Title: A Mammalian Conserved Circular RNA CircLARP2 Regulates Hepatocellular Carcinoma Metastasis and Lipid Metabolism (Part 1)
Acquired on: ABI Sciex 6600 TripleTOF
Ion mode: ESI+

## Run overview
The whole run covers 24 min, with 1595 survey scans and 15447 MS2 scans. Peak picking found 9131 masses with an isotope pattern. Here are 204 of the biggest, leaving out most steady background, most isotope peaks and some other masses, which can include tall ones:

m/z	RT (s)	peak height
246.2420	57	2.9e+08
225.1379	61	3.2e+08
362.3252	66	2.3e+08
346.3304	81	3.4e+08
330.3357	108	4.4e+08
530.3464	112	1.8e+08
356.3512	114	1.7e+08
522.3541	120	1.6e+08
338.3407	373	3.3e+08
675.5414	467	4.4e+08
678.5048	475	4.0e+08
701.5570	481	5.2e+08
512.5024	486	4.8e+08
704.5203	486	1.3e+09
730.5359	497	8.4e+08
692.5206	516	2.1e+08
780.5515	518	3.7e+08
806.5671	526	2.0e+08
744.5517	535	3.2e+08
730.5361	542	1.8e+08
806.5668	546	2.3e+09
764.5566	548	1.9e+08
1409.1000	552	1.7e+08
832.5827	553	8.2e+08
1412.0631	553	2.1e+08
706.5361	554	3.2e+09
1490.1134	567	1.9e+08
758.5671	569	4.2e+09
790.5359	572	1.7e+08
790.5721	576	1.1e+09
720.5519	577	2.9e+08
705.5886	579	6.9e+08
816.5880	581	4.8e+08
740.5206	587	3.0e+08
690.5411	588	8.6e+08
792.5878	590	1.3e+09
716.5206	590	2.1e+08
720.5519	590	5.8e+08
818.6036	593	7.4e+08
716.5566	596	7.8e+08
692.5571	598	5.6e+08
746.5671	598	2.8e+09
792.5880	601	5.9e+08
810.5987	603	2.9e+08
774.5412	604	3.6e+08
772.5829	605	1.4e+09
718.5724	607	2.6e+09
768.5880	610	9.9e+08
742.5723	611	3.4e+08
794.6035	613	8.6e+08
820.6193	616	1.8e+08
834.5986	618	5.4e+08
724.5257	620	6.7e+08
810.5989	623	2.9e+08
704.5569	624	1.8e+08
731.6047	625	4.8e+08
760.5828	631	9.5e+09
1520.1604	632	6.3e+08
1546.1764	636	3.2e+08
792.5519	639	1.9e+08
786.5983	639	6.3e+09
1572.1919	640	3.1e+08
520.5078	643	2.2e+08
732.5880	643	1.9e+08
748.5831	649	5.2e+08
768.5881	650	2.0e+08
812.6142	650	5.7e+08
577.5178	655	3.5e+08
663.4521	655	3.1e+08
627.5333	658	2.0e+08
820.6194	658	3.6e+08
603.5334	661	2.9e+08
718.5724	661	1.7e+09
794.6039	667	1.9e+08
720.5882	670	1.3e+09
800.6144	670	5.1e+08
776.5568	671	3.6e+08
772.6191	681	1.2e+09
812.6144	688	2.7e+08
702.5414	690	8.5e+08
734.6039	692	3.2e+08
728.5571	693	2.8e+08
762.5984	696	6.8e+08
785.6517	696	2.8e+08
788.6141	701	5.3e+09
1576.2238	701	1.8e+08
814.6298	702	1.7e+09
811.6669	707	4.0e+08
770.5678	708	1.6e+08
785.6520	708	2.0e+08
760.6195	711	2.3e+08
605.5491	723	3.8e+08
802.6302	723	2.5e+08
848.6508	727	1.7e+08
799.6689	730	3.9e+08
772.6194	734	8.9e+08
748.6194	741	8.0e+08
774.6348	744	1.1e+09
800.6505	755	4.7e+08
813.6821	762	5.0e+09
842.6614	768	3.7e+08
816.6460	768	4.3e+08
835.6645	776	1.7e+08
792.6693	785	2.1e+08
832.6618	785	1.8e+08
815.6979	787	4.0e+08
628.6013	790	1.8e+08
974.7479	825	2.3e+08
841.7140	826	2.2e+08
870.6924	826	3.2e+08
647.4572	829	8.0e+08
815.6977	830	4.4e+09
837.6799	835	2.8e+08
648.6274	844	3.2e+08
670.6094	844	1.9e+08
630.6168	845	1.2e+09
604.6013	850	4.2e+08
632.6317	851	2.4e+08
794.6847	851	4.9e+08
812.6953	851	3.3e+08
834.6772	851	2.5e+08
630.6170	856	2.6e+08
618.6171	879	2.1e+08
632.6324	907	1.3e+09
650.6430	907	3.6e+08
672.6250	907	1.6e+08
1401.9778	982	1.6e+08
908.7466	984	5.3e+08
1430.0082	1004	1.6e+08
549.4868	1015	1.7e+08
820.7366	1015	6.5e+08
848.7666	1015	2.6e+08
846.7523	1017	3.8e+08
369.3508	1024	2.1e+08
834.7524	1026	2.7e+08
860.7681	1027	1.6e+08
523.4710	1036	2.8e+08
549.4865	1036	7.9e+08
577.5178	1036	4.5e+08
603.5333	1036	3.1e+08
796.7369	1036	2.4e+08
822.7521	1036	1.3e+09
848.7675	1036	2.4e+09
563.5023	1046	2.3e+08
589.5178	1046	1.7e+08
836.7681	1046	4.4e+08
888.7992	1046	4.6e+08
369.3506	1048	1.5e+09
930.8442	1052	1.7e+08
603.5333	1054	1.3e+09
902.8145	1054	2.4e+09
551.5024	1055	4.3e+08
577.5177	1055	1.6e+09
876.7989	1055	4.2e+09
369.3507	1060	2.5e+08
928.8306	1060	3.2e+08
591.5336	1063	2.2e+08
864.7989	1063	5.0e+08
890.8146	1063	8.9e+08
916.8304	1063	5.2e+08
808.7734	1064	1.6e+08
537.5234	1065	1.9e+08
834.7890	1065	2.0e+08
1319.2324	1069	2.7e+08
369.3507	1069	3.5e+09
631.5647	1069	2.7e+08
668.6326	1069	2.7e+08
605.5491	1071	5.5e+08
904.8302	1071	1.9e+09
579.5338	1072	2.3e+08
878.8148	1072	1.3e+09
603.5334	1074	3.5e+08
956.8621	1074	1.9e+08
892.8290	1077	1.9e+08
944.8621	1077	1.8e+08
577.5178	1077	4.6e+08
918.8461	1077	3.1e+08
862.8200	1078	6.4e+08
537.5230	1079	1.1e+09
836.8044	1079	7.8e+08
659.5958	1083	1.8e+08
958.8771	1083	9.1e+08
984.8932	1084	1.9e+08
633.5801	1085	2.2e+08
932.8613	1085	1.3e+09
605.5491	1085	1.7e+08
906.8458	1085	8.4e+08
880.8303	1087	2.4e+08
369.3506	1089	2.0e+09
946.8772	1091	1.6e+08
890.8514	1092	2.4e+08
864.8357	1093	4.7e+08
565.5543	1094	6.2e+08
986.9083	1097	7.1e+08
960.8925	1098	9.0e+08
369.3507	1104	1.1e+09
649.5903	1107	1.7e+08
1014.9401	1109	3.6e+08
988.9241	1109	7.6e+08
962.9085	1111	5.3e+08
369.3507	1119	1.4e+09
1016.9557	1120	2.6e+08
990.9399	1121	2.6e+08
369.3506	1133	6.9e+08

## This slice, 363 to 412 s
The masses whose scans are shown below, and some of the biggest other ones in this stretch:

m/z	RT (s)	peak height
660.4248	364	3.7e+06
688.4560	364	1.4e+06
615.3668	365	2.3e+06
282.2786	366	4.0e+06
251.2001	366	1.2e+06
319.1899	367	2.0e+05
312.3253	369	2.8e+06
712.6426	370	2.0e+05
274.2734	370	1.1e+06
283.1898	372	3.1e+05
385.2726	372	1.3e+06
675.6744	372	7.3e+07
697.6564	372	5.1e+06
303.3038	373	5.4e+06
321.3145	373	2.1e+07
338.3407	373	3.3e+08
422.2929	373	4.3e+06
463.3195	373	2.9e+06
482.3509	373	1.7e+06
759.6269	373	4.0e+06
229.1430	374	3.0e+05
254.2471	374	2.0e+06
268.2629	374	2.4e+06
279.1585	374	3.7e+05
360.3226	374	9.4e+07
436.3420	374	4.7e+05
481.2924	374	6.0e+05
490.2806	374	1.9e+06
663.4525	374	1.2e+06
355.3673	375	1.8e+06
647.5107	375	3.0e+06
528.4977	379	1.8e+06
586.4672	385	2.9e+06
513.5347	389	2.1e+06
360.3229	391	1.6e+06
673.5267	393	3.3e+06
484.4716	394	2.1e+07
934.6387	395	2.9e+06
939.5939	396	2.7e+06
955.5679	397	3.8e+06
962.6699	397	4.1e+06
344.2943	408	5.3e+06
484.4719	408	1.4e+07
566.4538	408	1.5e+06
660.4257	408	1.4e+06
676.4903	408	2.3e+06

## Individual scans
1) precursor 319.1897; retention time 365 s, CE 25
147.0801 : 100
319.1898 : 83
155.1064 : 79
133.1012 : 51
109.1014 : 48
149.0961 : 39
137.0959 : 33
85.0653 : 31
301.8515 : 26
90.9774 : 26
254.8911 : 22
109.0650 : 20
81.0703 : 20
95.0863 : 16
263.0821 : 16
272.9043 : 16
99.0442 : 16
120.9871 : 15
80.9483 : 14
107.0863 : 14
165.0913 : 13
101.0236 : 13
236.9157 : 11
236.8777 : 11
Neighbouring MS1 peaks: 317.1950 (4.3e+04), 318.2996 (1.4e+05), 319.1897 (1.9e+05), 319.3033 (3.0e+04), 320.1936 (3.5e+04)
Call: Composition C19H27O4+; not identified further.
Annotated peaks:
81.0703: C6H9+
85.0653: C5H9O+
95.0863: C7H11+
99.0442: C5H7O2+
101.0236: C4H5O3+
107.0863: C8H11+
109.0650: C7H9O+
109.1014: C8H13+
133.1012: C10H13+ loss of C9H14O4
137.0959: C9H13O+ loss of C10H14O3
147.0801: C10H11O+ loss of C9H16O3
149.0961: C10H13O+ loss of C9H14O3
155.1064: C9H15O2+ loss of C10H12O2
165.0913: C10H13O2+ loss of C9H14O2
319.1898: C19H27O4+ precursor

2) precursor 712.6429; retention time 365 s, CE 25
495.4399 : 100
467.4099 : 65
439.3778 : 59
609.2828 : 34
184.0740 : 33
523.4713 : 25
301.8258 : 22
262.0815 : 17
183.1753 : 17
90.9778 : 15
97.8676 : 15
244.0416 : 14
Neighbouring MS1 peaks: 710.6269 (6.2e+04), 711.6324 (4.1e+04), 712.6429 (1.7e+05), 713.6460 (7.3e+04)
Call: Level 3: TG 40:0 | C43H82O6 | [M+NH4]+.
Annotated peaks:
183.1753: C12H23O+
439.3778: C27H51O4+
467.4099: C29H55O4+
495.4399: C31H59O4+
523.4713: C33H63O4+ loss of C10H23NO2

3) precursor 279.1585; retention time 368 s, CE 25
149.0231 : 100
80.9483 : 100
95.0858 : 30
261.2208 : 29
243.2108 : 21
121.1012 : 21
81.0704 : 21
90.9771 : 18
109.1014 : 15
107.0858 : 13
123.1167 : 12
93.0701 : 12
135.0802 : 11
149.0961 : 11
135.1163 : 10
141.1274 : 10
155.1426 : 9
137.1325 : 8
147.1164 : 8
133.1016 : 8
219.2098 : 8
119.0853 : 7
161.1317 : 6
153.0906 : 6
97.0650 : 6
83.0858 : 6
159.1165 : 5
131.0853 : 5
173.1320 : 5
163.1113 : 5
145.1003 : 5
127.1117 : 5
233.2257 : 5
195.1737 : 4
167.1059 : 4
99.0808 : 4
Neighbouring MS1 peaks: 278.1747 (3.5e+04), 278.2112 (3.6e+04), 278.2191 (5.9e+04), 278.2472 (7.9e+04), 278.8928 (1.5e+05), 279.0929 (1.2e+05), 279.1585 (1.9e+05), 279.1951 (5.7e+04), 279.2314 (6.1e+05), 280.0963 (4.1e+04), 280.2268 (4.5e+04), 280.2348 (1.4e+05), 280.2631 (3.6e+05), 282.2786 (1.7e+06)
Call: C16H23O4+; most likely C16H22O4 as [M+H]+. No structure assigned. Class: Benzene and substituted derivatives.
Annotated peaks:
81.0704: C6H9+ loss of C10H14O4
83.0858: C6H11+ loss of C10H12O4
93.0701: C7H9+ loss of C9H14O4
95.0858: C7H11+ loss of C9H12O4
97.0650: C6H9O+ loss of C10H14O3
99.0808: C6H11O+ loss of C10H12O3
107.0858: C8H11+ loss of C8H12O4
109.1014: C8H13+ loss of C8H10O4
119.0853: C9H11+ loss of C7H12O4
121.1012: C9H13+ loss of C7H10O4
123.1167: C9H15+ loss of C7H8O4
127.1117: C8H15O+ loss of C8H8O3
131.0853: C10H11+ loss of C6H12O4
133.1016: C10H13+ loss of C6H10O4
135.0802: C9H11O+ loss of C7H12O3
135.1163: C10H15+ loss of C6H8O4
137.1325: C10H17+ loss of C6H6O4
141.1274: C9H17O+ loss of C7H6O3
145.1003: C11H13+ loss of C5H10O4
147.1164: C11H15+ loss of C5H8O4
149.0231: C8H5O3+ loss of C8H18O
149.0961: C10H13O+ loss of C6H10O3
153.0906: C9H13O2+ loss of C7H10O2
155.1426: C10H19O+ loss of C6H4O3
159.1165: C12H15+ loss of C4H8O4
161.1317: C12H17+ loss of C4H6O4
163.1113: C11H15O+ loss of C5H8O3
167.1059: C10H15O2+ loss of C6H8O2
173.1320: C13H17+ loss of C3H6O4
195.1737: C13H23O+ loss of C3O3
Chance of each structure for C16H22O4 [M+H]+:
Dibutyl phthalate, CCCCOC(=O)c1ccccc1C(=O)OCCCC (0.12)
something else (0.88)

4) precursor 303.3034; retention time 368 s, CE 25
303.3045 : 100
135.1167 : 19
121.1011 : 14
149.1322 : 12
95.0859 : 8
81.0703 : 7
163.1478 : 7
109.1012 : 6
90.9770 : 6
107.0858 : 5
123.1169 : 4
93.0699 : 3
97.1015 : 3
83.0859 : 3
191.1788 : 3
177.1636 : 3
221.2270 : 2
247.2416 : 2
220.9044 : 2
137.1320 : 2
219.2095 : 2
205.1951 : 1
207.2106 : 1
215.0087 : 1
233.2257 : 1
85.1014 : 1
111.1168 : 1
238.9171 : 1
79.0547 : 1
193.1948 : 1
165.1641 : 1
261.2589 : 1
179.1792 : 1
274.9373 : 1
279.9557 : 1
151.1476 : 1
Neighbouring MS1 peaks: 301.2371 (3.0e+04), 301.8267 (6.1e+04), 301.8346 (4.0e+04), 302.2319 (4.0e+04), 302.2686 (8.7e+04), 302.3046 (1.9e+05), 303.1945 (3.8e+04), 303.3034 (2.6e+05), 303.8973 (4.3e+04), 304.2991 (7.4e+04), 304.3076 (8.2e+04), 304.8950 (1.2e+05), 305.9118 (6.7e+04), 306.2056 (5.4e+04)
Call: Composition C22H39+; not identified further. Possibly formed in the source.
Annotated peaks:
79.0547: C6H7+
81.0703: C6H9+
83.0859: C6H11+
85.1014: C6H13+
93.0699: C7H9+
95.0859: C7H11+
97.1015: C7H13+
107.0858: C8H11+ loss of C14H28
109.1012: C8H13+ loss of C14H26
111.1168: C8H15+ loss of C14H24
121.1011: C9H13+ loss of C13H26
123.1169: C9H15+ loss of C13H24
135.1167: C10H15+ loss of C12H24
137.1320: C10H17+ loss of C12H22
149.1322: C11H17+ loss of C11H22
163.1478: C12H19+ loss of C10H20
165.1641: C12H21+ loss of C10H18
177.1636: C13H21+ loss of C9H18
191.1788: C14H23+ loss of C8H16
193.1948: C14H25+ loss of C8H14
205.1951: C15H25+ loss of C7H14
207.2106: C15H27+ loss of C7H12
221.2270: C16H29+ loss of C6H10
233.2257: C17H29+ loss of C5H10
247.2416: C18H31+ loss of C4H8
303.3045: C22H39+ precursor

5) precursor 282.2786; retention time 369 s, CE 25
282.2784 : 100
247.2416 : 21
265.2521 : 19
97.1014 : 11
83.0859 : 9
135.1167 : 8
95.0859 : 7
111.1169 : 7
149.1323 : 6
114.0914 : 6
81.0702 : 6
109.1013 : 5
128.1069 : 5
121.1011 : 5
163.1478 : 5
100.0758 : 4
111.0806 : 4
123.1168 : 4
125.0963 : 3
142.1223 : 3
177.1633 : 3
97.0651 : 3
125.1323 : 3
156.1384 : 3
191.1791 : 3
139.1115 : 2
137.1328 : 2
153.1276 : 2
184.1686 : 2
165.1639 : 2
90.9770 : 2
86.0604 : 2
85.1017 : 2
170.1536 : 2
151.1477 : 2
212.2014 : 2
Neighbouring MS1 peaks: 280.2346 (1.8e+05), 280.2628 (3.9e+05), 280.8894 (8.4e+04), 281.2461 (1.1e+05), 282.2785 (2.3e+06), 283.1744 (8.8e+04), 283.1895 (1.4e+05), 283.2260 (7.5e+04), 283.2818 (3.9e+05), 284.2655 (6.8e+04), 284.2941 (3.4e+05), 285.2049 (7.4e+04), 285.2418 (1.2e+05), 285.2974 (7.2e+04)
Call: Composition C18H36NO+; not identified further. Possibly formed in the source.
Annotated peaks:
81.0702: C6H9+
83.0859: C6H11+ loss of C12H25NO
85.1017: C6H13+ loss of C12H23NO
86.0604: C4H8NO+ loss of C14H28
95.0859: C7H11+ loss of C11H25NO
97.0651: C6H9O+ loss of C12H27N
97.1014: C7H13+ loss of C11H23NO
100.0758: C5H10NO+ loss of C13H26
109.1013: C8H13+ loss of C10H23NO
111.0806: C7H11O+ loss of C11H25N
111.1169: C8H15+ loss of C10H21NO
114.0914: C6H12NO+ loss of C12H24
121.1011: C9H13+
123.1168: C9H15+ loss of C9H21NO
125.0963: C8H13O+ loss of C10H23N
125.1323: C9H17+ loss of C9H19NO
128.1069: C7H14NO+ loss of C11H22
135.1167: C10H15+
137.1328: C10H17+ loss of C8H19NO
139.1115: C9H15O+ loss of C9H21N
142.1223: C8H16NO+ loss of C10H20
149.1323: C11H17+
151.1477: C11H19+ loss of C7H17NO
153.1276: C10H17O+ loss of C8H19N
156.1384: C9H18NO+ loss of C9H18
165.1639: C12H21+ loss of C6H15NO
170.1536: C10H20NO+ loss of C8H16
212.2014: C13H26NO+ loss of C5H10
247.2416: C18H31+ loss of H2O + NH3
265.2521: C18H33O+ loss of NH3
282.2784: C18H36NO+ precursor

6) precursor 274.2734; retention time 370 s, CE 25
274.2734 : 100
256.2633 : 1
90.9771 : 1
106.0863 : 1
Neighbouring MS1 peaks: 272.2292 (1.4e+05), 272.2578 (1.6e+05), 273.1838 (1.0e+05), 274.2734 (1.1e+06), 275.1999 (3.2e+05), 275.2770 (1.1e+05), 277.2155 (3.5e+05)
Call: Composition C16H36NO2+; not identified further.
Annotated peaks:
106.0863: C4H12NO2+ loss of C12H24
256.2633: C16H34NO+ loss of H2O
274.2734: C16H36NO2+ precursor

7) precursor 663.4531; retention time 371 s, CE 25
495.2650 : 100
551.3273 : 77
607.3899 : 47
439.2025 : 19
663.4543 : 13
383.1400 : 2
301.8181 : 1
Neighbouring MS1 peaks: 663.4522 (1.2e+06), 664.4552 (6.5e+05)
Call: Putatively Tris(2,4-di-tert-butylphenyl)phosphate (C42H63O4P, [M+H]+): CC(C)(C)c1ccc(OP(=O)(Oc2ccc(C(C)(C)C)cc2C(C)(C)C)Oc2ccc(C(C)(C)C)cc2C(C)(C)C)c(C(C)(C)C)c1. Class: Organic acids and derivatives > Organic phosphoric acids and derivatives.
Annotated peaks:
383.1400: C22H24O4P+
439.2025: C26H32O4P+
495.2650: C30H40O4P+ loss of C12H24
551.3273: C34H48O4P+ loss of C8H16
607.3899: C38H56O4P+ loss of C4H8
663.4543: C42H64O4P+ precursor

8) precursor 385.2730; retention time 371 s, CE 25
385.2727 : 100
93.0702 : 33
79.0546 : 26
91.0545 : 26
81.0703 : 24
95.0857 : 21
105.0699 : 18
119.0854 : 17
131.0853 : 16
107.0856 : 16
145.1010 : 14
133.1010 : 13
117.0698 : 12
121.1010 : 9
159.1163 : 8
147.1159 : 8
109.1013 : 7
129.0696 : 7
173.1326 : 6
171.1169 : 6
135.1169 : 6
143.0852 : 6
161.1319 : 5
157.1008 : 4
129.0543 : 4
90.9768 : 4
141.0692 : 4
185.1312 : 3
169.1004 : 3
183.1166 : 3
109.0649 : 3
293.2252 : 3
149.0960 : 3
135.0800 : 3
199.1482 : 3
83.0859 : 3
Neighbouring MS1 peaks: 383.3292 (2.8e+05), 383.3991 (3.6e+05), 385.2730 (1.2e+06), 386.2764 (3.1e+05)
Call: Composition C25H37O3+; not identified further.
Annotated peaks:
79.0546: C6H7+
81.0703: C6H9+
83.0859: C6H11+
91.0545: C7H7+
93.0702: C7H9+
95.0857: C7H11+
105.0699: C8H9+
107.0856: C8H11+
109.0649: C7H9O+
109.1013: C8H13+
117.0698: C9H9+
119.0854: C9H11+
121.1010: C9H13+
129.0543: C6H9O3+
129.0696: C10H9+
131.0853: C10H11+
133.1010: C10H13+
135.0800: C9H11O+
135.1169: C10H15+
141.0692: C11H9+
143.0852: C11H11+
145.1010: C11H13+
149.0960: C10H13O+
157.1008: C12H13+
159.1163: C12H15+
161.1319: C12H17+
169.1004: C13H13+
171.1169: C13H15+
173.1326: C13H17+
183.1166: C14H15+
199.1482: C15H19+ loss of C10H18O3
385.2727: C25H37O3+ precursor

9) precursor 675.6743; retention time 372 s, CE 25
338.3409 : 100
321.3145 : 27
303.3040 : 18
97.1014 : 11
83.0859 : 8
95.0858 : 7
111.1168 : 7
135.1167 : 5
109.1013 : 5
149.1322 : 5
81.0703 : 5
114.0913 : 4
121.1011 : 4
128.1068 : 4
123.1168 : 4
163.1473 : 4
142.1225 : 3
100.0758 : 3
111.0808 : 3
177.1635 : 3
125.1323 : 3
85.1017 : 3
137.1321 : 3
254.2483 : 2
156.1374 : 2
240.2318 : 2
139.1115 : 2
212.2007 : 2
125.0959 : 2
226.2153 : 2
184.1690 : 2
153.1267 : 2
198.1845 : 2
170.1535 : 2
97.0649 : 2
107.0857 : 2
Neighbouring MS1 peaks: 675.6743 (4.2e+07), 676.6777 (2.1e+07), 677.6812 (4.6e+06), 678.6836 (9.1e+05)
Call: Composition C44H87N2O2+; not identified further.
Annotated peaks:
81.0703: C6H9+
83.0859: C6H11+
95.0858: C7H11+
97.1014: C7H13+
109.1013: C8H13+
111.1168: C8H15+
114.0913: C6H12NO+
121.1011: C9H13+
128.1068: C7H14NO+
135.1167: C10H15+
149.1322: C11H17+
303.3040: C22H39+
321.3145: C22H41O+
338.3409: C22H44NO+

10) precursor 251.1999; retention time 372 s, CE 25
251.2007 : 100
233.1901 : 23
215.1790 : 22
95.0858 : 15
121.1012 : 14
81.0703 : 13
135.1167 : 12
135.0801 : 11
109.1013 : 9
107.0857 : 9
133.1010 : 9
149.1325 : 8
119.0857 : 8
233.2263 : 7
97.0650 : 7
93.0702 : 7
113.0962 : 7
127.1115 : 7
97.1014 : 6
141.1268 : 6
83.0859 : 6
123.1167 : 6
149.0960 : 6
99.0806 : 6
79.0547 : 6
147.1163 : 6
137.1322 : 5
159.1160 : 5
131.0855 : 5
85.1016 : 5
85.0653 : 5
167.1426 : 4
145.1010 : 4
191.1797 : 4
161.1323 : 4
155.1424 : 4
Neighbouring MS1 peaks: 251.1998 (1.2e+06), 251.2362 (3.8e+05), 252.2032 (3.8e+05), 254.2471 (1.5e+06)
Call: Composition C16H27O2+; not identified further.
Annotated peaks:
79.0547: C6H7+ loss of C10H20O2
81.0703: C6H9+ loss of C10H18O2
83.0859: C6H11+ loss of C10H16O2
85.0653: C5H9O+ loss of C11H18O
85.1016: C6H13+ loss of C10H14O2
93.0702: C7H9+ loss of C9H18O2
95.0858: C7H11+ loss of C9H16O2
97.0650: C6H9O+ loss of C10H18O
97.1014: C7H13+ loss of C9H14O2
99.0806: C6H11O+ loss of C10H16O
107.0857: C8H11+ loss of C8H16O2
109.1013: C8H13+ loss of C8H14O2
113.0962: C7H13O+ loss of C9H14O
119.0857: C9H11+ loss of C7H16O2
121.1012: C9H13+ loss of C7H14O2
123.1167: C9H15+ loss of C7H12O2
127.1115: C8H15O+ loss of C8H12O
131.0855: C10H11+
133.1010: C10H13+ loss of C6H14O2
135.0801: C9H11O+ loss of C7H16O
135.1167: C10H15+ loss of C6H12O2
137.1322: C10H17+ loss of C6H10O2
141.1268: C9H17O+ loss of C7H10O
147.1163: C11H15+ loss of C5H12O2
149.0960: C10H13O+ loss of C6H14O
149.1325: C11H17+ loss of C5H10O2
155.1424: C10H19O+ loss of C6H8O
161.1323: C12H17+ loss of C4H10O2
167.1426: C11H19O+ loss of C5H8O
191.1797: C14H23+ loss of C2H4O2
215.1790: C16H23+ loss of 2 H2O
233.1901: C16H25O+ loss of H2O
251.2007: C16H27O2+ precursor

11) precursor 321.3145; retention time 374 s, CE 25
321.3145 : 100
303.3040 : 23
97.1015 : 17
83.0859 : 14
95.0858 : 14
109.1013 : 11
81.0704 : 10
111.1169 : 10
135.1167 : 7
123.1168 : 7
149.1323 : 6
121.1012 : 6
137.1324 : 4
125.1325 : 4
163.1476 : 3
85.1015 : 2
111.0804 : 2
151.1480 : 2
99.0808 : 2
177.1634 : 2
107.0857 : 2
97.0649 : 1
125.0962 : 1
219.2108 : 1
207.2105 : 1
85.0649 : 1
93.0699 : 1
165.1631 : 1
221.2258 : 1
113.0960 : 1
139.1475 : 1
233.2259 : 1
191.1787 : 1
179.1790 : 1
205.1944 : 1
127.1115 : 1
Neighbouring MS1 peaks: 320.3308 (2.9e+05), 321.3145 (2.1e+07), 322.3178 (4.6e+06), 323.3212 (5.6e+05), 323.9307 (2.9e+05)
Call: Elutes with scan 9, which has this ion among its fragments, so it may be a piece broken off in the ion source. Going by this scan only: Composition C22H41O+; not identified further. Class: Fatty Acyls. Possibly formed in the source.
Annotated peaks:
81.0704: C6H9+
83.0859: C6H11+
85.0649: C5H9O+
85.1015: C6H13+
93.0699: C7H9+
95.0858: C7H11+
97.0649: C6H9O+
97.1015: C7H13+
99.0808: C6H11O+
107.0857: C8H11+
109.1013: C8H13+
111.0804: C7H11O+
111.1169: C8H15+
113.0960: C7H13O+
121.1012: C9H13+
123.1168: C9H15+ loss of C13H26O
125.0962: C8H13O+ loss of C14H28
125.1325: C9H17+ loss of C13H24O
135.1167: C10H15+ loss of C12H26O
137.1324: C10H17+ loss of C12H24O
139.1475: C10H19+ loss of C12H22O
149.1323: C11H17+ loss of C11H24O
151.1480: C11H19+ loss of C11H22O
163.1476: C12H19+ loss of C10H22O
165.1631: C12H21+ loss of C10H20O
177.1634: C13H21+ loss of C9H20O
179.1790: C13H23+ loss of C9H18O
191.1787: C14H23+ loss of C8H18O
205.1944: C15H25+ loss of C7H16O
207.2105: C15H27+ loss of C7H14O
219.2108: C16H27+ loss of C6H14O
221.2258: C16H29+ loss of C6H12O
233.2259: C17H29+ loss of C5H12O
303.3040: C22H39+ loss of H2O
321.3145: C22H41O+ precursor

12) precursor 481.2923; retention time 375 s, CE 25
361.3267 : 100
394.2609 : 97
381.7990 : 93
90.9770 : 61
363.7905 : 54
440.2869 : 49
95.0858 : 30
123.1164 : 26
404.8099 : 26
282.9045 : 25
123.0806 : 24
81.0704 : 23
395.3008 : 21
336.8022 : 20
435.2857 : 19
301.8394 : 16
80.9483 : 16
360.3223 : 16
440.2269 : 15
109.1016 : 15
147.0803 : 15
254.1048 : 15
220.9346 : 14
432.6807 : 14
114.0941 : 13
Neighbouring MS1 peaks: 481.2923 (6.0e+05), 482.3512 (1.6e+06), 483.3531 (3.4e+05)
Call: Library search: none. Formula: undetermined. Fragments with one fitting formula: 123.0806 C8H11O+, 109.1016 C8H13+, 95.0858 C7H11+, 81.0704 C6H9+.

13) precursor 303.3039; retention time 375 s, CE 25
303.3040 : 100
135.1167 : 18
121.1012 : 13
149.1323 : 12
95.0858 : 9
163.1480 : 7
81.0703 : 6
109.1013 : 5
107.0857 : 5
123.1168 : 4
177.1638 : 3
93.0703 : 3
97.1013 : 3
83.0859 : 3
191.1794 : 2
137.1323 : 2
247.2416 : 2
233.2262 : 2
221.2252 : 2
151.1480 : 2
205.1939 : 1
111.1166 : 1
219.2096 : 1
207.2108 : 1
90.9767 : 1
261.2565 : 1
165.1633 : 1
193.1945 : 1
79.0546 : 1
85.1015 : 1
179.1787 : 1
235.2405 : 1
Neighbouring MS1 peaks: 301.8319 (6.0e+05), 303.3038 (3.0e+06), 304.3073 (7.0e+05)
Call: Appears at about the same time as scan 9, which has this ion among its fragments, so it may be a piece broken off in the ion source. Without that clue: Composition C22H39+; not identified further. Possibly formed in the source.
Annotated peaks:
81.0703: C6H9+
83.0859: C6H11+
93.0703: C7H9+
95.0858: C7H11+
97.1013: C7H13+
107.0857: C8H11+ loss of C14H28
109.1013: C8H13+ loss of C14H26
111.1166: C8H15+ loss of C14H24
121.1012: C9H13+ loss of C13H26
123.1168: C9H15+ loss of C13H24
135.1167: C10H15+ loss of C12H24
137.1323: C10H17+ loss of C12H22
149.1323: C11H17+ loss of C11H22
151.1480: C11H19+ loss of C11H20
163.1480: C12H19+ loss of C10H20
165.1633: C12H21+ loss of C10H18
177.1638: C13H21+ loss of C9H18
191.1794: C14H23+ loss of C8H16
193.1945: C14H25+ loss of C8H14
207.2108: C15H27+ loss of C7H12
233.2262: C17H29+ loss of C5H10
247.2416: C18H31+ loss of C4H8
303.3040: C22H39+ precursor

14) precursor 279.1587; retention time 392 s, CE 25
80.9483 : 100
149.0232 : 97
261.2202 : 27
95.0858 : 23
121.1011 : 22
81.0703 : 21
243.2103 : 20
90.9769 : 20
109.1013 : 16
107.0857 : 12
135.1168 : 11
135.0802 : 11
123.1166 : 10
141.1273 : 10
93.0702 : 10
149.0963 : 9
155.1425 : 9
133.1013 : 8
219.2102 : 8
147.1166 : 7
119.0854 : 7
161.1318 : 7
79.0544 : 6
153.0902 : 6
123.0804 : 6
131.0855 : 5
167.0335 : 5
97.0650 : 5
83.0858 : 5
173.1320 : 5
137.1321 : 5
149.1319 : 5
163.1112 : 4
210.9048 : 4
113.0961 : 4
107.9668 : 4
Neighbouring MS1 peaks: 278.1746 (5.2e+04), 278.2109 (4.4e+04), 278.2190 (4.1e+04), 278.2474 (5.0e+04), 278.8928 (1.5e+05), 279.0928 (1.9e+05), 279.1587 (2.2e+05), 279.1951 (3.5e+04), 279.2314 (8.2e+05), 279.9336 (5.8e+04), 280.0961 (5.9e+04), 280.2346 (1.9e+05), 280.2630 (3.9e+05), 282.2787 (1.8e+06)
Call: Composition C16H23O4+; not identified further. The spectrum may be mixed.
Annotated peaks:
79.0544: C6H7+
81.0703: C6H9+ loss of C10H14O4
83.0858: C6H11+ loss of C10H12O4
93.0702: C7H9+ loss of C9H14O4
95.0858: C7H11+ loss of C9H12O4
97.0650: C6H9O+ loss of C10H14O3
107.0857: C8H11+ loss of C8H12O4
109.1013: C8H13+ loss of C8H10O4
113.0961: C7H13O+ loss of C9H10O3
119.0854: C9H11+ loss of C7H12O4
121.1011: C9H13+ loss of C7H10O4
123.0804: C8H11O+ loss of C8H12O3
123.1166: C9H15+ loss of C7H8O4
131.0855: C10H11+ loss of C6H12O4
133.1013: C10H13+ loss of C6H10O4
135.0802: C9H11O+ loss of C7H12O3
135.1168: C10H15+ loss of C6H8O4
137.1321: C10H17+ loss of C6H6O4
141.1273: C9H17O+ loss of C7H6O3
147.1166: C11H15+ loss of C5H8O4
149.0232: C8H5O3+ loss of C8H18O
149.0963: C10H13O+ loss of C6H10O3
149.1319: C11H17+ loss of C5H6O4
153.0902: C9H13O2+ loss of C7H10O2
155.1425: C10H19O+ loss of C6H4O3
161.1318: C12H17+ loss of C4H6O4
163.1112: C11H15O+ loss of C5H8O3
167.0335: C8H7O4+ loss of C8H16
173.1320: C13H17+ loss of C3H6O4

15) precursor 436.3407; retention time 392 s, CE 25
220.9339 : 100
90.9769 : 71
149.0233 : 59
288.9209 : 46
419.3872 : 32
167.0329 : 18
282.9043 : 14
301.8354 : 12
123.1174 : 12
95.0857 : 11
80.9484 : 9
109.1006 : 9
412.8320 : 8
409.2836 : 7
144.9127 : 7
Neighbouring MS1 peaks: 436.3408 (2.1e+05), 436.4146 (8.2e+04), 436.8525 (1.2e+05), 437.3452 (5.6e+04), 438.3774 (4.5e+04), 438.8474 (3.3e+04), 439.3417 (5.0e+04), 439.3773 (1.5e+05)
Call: Composition C26H46NO4+; not identified further. This ion alone may not settle the call. Some main peaks are unassigned, so the spectrum may be mixed.

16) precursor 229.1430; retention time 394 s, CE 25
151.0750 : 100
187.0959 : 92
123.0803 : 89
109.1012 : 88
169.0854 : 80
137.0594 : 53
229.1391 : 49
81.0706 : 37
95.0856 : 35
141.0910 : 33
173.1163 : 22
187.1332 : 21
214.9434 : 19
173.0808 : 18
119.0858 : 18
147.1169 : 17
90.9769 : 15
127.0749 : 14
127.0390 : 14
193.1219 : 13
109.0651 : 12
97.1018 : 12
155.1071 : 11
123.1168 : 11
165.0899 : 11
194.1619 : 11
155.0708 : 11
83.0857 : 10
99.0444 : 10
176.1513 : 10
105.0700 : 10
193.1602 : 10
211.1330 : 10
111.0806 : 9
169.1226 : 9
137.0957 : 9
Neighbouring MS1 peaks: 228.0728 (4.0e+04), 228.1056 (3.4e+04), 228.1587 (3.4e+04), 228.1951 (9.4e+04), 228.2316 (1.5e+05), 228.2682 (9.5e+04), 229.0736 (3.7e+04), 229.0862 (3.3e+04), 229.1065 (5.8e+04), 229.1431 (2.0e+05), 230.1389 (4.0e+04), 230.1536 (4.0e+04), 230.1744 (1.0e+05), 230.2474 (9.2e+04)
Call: C12H21O4+; most likely C12H20O4 as [M+H]+. No structure assigned.
Annotated peaks:
81.0706: C6H9+ loss of C6H12O4
83.0857: C6H11+ loss of C6H10O4
95.0856: C7H11+ loss of C5H10O4
97.1018: C7H13+ loss of C5H8O4
99.0444: C5H7O2+ loss of C7H14O2
105.0700: C8H9+
109.0651: C7H9O+ loss of C5H12O3
109.1012: C8H13+ loss of C4H8O4
111.0806: C7H11O+ loss of C5H10O3
119.0858: C9H11+
123.0803: C8H11O+ loss of C4H10O3
123.1168: C9H15+ loss of C3H6O4
127.0390: C6H7O3+ loss of C6H14O
127.0749: C7H11O2+ loss of C5H10O2
137.0957: C9H13O+ loss of C3H8O3
141.0910: C8H13O2+ loss of C4H8O2
147.1169: C11H15+
151.0750: C9H11O2+
155.0708: C8H11O3+ loss of C4H10O
155.1071: C9H15O2+ loss of C3H6O2
169.0854: C9H13O3+ loss of C3H8O
169.1226: C10H17O2+ loss of C2H4O2
173.0808: C8H13O4+ loss of C4H8
187.0959: C9H15O4+ loss of C3H6
187.1332: C10H19O3+ loss of C2H2O
193.1219: C12H17O2+ loss of 2 H2O
211.1330: C12H19O3+ loss of H2O

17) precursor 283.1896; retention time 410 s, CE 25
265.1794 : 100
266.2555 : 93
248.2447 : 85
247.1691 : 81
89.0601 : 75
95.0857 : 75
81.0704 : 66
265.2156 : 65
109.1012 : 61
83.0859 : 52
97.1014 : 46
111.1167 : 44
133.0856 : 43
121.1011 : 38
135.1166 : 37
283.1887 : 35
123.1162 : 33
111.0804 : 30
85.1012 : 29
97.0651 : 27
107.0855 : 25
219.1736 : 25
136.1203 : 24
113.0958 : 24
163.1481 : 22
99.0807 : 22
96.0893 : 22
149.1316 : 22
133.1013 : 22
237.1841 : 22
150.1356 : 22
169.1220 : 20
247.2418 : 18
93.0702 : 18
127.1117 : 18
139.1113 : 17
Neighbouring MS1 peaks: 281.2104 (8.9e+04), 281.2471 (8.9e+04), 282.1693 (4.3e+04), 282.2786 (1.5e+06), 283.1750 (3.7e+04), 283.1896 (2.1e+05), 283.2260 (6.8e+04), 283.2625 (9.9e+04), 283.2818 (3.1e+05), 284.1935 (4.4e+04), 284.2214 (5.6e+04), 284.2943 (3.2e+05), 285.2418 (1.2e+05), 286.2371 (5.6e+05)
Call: Ion formula probably C16H27O4+. The spectrum may be mixed.
Annotated peaks:
81.0704: C6H9+
83.0859: C6H11+
85.1012: C6H13+ loss of C10H14O4
93.0702: C7H9+ loss of C9H18O4
95.0857: C7H11+ loss of C9H16O4
97.0651: C6H9O+ loss of C10H18O3
97.1014: C7H13+ loss of C9H14O4
99.0807: C6H11O+ loss of C10H16O3
107.0855: C8H11+ loss of C8H16O4
109.1012: C8H13+ loss of C8H14O4
111.0804: C7H11O+ loss of C9H16O3
111.1167: C8H15+ loss of C8H12O4
113.0958: C7H13O+ loss of C9H14O3
121.1011: C9H13+ loss of C7H14O4
123.1162: C9H15+ loss of C7H12O4
127.1117: C8H15O+ loss of C8H12O3
133.1013: C10H13+ loss of C6H14O4
135.1166: C10H15+ loss of C6H12O4
139.1113: C9H15O+ loss of C7H12O3
163.1481: C12H19+ loss of C4H8O4
169.1220: C10H17O2+ loss of C6H10O2
219.1736: C15H23O+ loss of CH2O2 + H2O
237.1841: C15H25O2+ loss of CH2O2
247.1691: C16H23O2+ loss of 2 H2O
265.1794: C16H25O3+ loss of H2O
283.1887: C16H27O4+ precursor

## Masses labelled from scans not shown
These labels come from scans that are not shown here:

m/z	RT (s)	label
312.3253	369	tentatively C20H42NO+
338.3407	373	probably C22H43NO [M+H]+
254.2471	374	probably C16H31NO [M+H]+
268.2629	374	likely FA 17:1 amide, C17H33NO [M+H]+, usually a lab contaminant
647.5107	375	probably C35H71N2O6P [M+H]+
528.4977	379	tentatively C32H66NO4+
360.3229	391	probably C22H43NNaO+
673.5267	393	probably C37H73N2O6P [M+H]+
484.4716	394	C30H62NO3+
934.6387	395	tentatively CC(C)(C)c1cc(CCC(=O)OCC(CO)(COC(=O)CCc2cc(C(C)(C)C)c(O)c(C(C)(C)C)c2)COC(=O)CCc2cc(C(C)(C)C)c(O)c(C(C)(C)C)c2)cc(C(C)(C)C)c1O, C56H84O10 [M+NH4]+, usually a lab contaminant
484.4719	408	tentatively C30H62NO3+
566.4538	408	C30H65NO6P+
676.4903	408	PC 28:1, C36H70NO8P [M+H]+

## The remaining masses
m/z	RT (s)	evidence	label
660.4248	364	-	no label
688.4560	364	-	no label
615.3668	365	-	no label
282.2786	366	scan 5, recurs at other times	C18H36NO+ (perhaps background, or a peak's tail)
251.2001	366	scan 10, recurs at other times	C16H27O2+ (perhaps background, or a peak's tail)
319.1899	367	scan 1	C19H27O4+
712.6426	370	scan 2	TG 40:0, C43H82O6 [M+NH4]+
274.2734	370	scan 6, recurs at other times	C16H36NO2+ (perhaps background, or a peak's tail)
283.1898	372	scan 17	tentatively C16H27O4+ (the spectrum may be mixed)
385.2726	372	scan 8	C25H37O3+
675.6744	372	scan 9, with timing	probably [2M+H]+ of the molecule that gives 338.3407 (C22H43NO)
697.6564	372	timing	probably [2M+Na]+ of the molecule that gives 338.3407 (C22H43NO)
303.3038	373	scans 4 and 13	C22H39+
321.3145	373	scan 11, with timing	probably [M+H-NH3]+ of the molecule that gives 338.3407 (C22H43NO)
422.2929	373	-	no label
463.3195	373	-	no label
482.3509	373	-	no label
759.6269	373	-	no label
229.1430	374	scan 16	probably C12H20O4 [M+H]+
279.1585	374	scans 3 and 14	probably C16H22O4 [M+H]+
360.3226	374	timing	probably [M+Na]+ of the molecule that gives 338.3407 (C22H43NO)
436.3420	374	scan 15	probably C26H46NO4+ (the spectrum may be mixed)
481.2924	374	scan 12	no label
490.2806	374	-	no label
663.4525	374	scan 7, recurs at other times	putatively Tris(2,4-di-tert-butylphenyl)phosphate, C42H63O4P [M+H]+, usually a lab contaminant (perhaps background, or a peak's tail)
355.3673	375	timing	probably [M+NH4]+ of the molecule that gives 338.3407 (C22H43NO)
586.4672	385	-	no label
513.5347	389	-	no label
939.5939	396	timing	probably [M+Na]+ of the molecule that gives 934.6387 (C56H84O10), usually a lab contaminant
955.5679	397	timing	probably [M+K]+ of the molecule that gives 934.6387 (C56H84O10), usually a lab contaminant
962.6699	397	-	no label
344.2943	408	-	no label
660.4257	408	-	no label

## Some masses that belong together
- At 373 s, 6 masses probably come from one molecule, C22H43NO: 338.3407 [M+H]+, 360.3226 [M+Na]+, 355.3673 [M+NH4]+, 675.6744 [2M+H]+, 697.6564 [2M+Na]+ and 321.3145 [M+H-NH3]+.
- At 395 s, 3 masses probably come from one molecule, tentatively CC(C)(C)c1cc(CCC(=O)OCC(CO)(COC(=O)CCc2cc(C(C)(C)C)c(O)c(C(C)(C)C)c2)COC(=O)CCc2cc(C(C)(C)C)c(O)c(C(C)(C)C)c2)cc(C(C)(C)C)c1O (C56H84O10), usually a lab contaminant: 934.6387 [M+NH4]+, 939.5939 [M+Na]+ and 955.5679 [M+K]+.